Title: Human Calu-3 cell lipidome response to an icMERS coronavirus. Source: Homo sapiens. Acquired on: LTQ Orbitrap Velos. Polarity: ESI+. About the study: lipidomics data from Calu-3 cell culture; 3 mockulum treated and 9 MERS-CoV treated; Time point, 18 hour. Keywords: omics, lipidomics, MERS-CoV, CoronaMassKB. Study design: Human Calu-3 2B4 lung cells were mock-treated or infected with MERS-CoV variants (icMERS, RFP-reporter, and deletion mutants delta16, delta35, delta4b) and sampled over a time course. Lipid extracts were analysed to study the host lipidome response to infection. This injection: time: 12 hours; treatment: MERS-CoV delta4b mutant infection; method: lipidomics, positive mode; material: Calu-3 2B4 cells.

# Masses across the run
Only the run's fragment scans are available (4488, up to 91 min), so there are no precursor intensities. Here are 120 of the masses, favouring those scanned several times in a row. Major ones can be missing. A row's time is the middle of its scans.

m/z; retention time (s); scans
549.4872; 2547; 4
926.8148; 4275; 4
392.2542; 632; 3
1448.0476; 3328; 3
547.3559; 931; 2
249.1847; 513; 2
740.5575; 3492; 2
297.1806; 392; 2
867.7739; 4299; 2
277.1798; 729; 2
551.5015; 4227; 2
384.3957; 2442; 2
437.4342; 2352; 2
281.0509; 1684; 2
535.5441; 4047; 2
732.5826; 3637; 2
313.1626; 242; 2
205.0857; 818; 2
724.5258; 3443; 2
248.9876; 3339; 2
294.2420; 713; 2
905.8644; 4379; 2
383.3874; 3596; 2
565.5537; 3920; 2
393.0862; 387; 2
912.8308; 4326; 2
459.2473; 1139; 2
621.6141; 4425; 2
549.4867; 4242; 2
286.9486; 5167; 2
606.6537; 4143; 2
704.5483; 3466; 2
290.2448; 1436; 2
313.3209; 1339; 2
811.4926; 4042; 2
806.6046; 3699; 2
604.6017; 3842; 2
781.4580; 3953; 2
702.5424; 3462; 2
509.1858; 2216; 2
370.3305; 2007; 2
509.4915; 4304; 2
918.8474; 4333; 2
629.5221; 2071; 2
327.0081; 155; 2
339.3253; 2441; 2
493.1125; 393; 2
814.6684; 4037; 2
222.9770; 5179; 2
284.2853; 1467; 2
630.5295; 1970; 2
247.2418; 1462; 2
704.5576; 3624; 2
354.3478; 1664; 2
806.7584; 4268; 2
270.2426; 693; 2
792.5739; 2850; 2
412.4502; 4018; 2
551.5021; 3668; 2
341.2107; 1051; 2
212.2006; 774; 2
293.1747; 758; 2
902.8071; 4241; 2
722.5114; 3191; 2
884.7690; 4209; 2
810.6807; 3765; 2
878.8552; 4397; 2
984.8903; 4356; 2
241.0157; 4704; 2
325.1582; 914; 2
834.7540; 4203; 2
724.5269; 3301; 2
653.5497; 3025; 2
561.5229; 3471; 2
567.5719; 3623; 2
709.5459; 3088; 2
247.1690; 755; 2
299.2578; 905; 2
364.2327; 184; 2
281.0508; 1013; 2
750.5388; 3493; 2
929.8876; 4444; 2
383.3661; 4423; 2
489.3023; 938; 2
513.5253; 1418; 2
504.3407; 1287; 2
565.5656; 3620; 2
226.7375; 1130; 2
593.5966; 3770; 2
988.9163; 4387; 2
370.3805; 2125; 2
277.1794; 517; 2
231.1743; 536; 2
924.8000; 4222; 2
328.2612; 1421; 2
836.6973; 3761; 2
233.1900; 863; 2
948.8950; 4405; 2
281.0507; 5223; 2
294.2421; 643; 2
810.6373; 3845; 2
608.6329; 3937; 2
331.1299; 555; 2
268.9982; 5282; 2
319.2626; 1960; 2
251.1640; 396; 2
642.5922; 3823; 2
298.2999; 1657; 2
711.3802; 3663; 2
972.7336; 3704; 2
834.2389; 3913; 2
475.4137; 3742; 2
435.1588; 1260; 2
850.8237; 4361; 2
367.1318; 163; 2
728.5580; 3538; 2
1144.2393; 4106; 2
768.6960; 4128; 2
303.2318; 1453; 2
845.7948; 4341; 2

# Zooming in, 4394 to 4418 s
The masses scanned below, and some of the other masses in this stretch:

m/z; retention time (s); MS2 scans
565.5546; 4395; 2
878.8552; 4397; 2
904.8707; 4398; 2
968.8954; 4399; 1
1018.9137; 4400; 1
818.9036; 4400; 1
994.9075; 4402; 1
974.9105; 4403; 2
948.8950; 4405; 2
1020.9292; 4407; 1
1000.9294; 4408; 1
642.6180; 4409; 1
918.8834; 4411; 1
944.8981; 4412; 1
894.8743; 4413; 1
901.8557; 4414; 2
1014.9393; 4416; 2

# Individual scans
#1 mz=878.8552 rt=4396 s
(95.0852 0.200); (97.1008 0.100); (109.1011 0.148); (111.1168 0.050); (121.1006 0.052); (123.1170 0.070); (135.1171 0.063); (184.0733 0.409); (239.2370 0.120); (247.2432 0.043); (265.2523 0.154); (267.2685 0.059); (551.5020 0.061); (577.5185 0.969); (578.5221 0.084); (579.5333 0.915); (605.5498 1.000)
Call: Low-mass fragments fit 135.1171 C10H15+, 123.1170 C9H15+, 121.1006 C9H13+, 109.1011 C8H13+, 97.1008 C7H13+, 95.0852 C7H11+. No formula scored well. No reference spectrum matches.

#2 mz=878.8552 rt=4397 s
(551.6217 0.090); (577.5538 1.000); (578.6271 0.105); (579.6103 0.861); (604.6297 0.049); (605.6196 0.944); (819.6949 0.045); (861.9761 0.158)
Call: Best ion formula, uncertain: C56H112NO5+. This scan alone may not settle the call.

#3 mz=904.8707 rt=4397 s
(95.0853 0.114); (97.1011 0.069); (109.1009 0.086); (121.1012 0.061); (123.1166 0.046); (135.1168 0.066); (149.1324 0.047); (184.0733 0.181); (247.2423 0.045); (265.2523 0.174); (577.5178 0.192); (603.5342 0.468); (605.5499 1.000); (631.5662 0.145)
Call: Best ion formula, uncertain: C58H114NO5+.
Peak assignments: 95.0853 = C7H11+; 97.1011 = C7H13+; 109.1009 = C8H13+; 121.1012 = C9H13+; 123.1166 = C9H15+; 135.1168 = C10H15+; 149.1324 = C11H17+; 247.2423 = C18H31+; 265.2523 = C18H33O+; 577.5178 = C37H69O4+; 605.5499 = C39H73O4+

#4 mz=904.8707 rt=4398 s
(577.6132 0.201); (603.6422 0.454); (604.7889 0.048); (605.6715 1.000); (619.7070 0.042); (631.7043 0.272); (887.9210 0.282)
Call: Best ion formula, uncertain: C58H114NO5+. This scan alone may not settle the call.

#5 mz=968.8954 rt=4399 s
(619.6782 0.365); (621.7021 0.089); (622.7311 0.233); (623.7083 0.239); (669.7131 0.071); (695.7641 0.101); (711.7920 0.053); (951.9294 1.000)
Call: Best ion formula, uncertain: C63H118NO5+. This scan alone may not settle the call.

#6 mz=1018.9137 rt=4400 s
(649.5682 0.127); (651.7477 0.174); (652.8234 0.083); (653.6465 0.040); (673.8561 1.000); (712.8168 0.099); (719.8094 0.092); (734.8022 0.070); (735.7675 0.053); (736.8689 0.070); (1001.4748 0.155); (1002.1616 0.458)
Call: Best ion formula, uncertain: C67H120NO5+. This scan alone may not settle the call.

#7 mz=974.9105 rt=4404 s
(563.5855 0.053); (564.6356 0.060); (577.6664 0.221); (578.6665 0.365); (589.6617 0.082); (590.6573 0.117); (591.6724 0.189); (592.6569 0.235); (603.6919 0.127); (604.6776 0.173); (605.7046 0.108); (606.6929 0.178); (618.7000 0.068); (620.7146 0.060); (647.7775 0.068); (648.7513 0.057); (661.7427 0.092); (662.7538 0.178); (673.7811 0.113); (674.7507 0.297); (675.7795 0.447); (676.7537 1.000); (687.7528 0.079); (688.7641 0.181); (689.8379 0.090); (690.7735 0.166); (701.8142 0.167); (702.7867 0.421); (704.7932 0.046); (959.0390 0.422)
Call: Best ion formula, uncertain: C62H120NO6+.

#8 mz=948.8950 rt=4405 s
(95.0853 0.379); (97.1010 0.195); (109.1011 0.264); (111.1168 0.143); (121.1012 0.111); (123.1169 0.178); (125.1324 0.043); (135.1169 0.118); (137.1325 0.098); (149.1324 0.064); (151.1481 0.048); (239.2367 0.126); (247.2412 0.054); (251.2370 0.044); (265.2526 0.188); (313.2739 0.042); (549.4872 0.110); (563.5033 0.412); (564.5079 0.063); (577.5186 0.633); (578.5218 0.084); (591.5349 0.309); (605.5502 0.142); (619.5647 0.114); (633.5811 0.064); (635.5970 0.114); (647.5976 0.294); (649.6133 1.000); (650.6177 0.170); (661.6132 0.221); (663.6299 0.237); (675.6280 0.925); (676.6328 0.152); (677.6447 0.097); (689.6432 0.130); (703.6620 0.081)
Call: Level 3: TG 57:1 | C60H114O6 | [M+NH4]+. Only the total of carbons and double bonds is known.
Peak assignments: 95.0853 = C7H11+; 97.1010 = C7H13+; 109.1011 = C8H13+; 111.1168 = C8H15+; 121.1012 = C9H13+; 123.1169 = C9H15+; 125.1324 = C9H17+; 135.1169 = C10H15+; 137.1325 = C10H17+; 149.1324 = C11H17+; 151.1481 = C11H19+; 239.2367 = C16H31O+; 247.2412 = C18H31+; 251.2370 = C17H31O+; 265.2526 = C18H33O+; 313.2739 = C19H37O3+; 549.4872 = C35H65O4+; 563.5033 = C36H67O4+; 577.5186 = C37H69O4+; 591.5349 = C38H71O4+; 605.5502 = C39H73O4+; 619.5647 = C40H75O4+; 633.5811 = C41H77O4+; 635.5970 = C41H79O4+; 647.5976 = C42H79O4+; 649.6133 = C42H81O4+; 661.6132 = C43H81O4+; 663.6299 = C43H83O4+; 675.6280 = C44H83O4+; 677.6447 = C44H85O4+; 689.6432 = C45H85O4+; 703.6620 = C46H87O4+

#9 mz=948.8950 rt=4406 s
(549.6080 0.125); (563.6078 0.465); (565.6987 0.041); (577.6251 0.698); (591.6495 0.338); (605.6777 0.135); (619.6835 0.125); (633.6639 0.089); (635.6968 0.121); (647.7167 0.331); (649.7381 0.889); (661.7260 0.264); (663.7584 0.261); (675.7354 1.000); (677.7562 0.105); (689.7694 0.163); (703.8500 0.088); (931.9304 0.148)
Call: Likely formula C60H114O6 ([M+NH4]+, ion C60H118NO6+).

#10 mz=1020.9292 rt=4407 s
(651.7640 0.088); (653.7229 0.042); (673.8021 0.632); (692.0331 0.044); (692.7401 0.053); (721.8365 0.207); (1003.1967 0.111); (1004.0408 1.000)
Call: Best ion formula, uncertain: C67H122NO5+. This scan alone may not settle the call.

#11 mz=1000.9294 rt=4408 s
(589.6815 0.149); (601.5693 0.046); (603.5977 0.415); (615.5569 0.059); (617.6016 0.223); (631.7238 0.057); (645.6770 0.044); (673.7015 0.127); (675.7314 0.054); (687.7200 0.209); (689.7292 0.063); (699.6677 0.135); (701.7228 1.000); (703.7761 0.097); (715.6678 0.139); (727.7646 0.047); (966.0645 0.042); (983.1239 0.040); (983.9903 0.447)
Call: Best ion formula, uncertain: C64H122NO6+. This scan alone may not settle the call.

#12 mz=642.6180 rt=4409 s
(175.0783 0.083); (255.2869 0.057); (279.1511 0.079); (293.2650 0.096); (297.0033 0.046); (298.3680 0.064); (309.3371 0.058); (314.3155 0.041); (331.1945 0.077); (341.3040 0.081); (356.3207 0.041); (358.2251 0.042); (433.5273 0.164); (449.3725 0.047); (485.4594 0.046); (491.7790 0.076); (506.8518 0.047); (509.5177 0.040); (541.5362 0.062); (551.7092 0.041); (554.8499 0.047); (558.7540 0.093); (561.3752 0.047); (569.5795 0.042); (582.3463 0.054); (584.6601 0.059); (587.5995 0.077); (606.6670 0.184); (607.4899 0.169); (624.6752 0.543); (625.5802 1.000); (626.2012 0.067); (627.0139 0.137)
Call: Best ion formula, uncertain: C43H80NO2+.

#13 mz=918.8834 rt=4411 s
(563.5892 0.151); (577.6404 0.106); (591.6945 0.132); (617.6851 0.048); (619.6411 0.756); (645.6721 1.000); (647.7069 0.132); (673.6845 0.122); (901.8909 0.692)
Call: Best ion formula, uncertain: C59H116NO5+.

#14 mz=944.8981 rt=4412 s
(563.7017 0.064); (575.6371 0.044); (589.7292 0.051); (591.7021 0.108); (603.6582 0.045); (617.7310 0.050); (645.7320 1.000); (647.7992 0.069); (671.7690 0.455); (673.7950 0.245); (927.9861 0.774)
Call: Best ion formula, uncertain: C61H118NO5+. This scan alone may not settle the call.

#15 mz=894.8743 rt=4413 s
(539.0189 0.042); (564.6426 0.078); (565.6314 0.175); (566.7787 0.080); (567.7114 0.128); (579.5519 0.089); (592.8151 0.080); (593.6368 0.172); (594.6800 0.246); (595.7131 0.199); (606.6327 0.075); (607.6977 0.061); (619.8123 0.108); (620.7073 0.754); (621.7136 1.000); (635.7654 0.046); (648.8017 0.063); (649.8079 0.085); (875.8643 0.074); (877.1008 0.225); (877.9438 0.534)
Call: Best ion formula, uncertain: C57H114NO5+. The selected precursor is its M+2 isotope peak.

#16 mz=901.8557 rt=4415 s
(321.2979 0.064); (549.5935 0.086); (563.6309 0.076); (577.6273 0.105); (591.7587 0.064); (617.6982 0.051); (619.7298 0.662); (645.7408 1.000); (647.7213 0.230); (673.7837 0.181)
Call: Composition C59H113O5+; not identified further. This scan alone may not settle the call.

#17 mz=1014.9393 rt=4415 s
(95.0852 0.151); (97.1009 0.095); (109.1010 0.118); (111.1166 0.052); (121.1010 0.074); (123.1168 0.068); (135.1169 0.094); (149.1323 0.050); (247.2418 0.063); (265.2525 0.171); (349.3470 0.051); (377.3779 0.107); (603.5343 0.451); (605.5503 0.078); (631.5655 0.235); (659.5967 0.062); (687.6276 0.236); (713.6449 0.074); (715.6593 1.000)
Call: Level 3: TG 62:3 | C65H120O6 | [M+NH4]+.
Peak assignments: 95.0852 = C7H11+; 97.1009 = C7H13+; 109.1010 = C8H13+; 111.1166 = C8H15+; 121.1010 = C9H13+; 123.1168 = C9H15+; 135.1169 = C10H15+; 149.1323 = C11H17+; 247.2418 = C18H31+; 265.2525 = C18H33O+; 349.3470 = C24H45O+; 377.3779 = C26H49O+; 603.5343 = C39H71O4+; 605.5503 = C39H73O4+; 631.5655 = C41H75O4+; 659.5967 = C43H79O4+; 687.6276 = C45H83O4+; 713.6449 = C47H85O4+; 715.6593 = C47H87O4+

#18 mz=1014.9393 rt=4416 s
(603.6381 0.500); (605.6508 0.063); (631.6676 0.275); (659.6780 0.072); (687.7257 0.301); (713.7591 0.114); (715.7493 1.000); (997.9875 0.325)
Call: Best ion formula, uncertain: C65H124NO6+. This scan alone may not settle the call.

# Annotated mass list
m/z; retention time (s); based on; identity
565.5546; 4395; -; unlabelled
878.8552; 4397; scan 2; tentatively C56H112NO5+
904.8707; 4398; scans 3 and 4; tentatively C58H114NO5+
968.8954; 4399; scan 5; tentatively C63H118NO5+
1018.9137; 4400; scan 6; tentatively C67H120NO5+
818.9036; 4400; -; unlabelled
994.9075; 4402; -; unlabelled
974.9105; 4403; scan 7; tentatively C62H120NO6+
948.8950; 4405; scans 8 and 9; TG 57:1, C60H114O6 [M+NH4]+
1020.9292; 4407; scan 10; tentatively C67H122NO5+
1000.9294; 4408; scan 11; tentatively C64H122NO6+
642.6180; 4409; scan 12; tentatively C43H80NO2+
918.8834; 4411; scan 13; tentatively C59H116NO5+
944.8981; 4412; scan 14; tentatively C61H118NO5+
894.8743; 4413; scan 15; perhaps an isotope peak of C57H114NO5+
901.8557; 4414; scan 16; probably C59H113O5+
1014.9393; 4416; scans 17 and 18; TG 62:3, C65H120O6 [M+NH4]+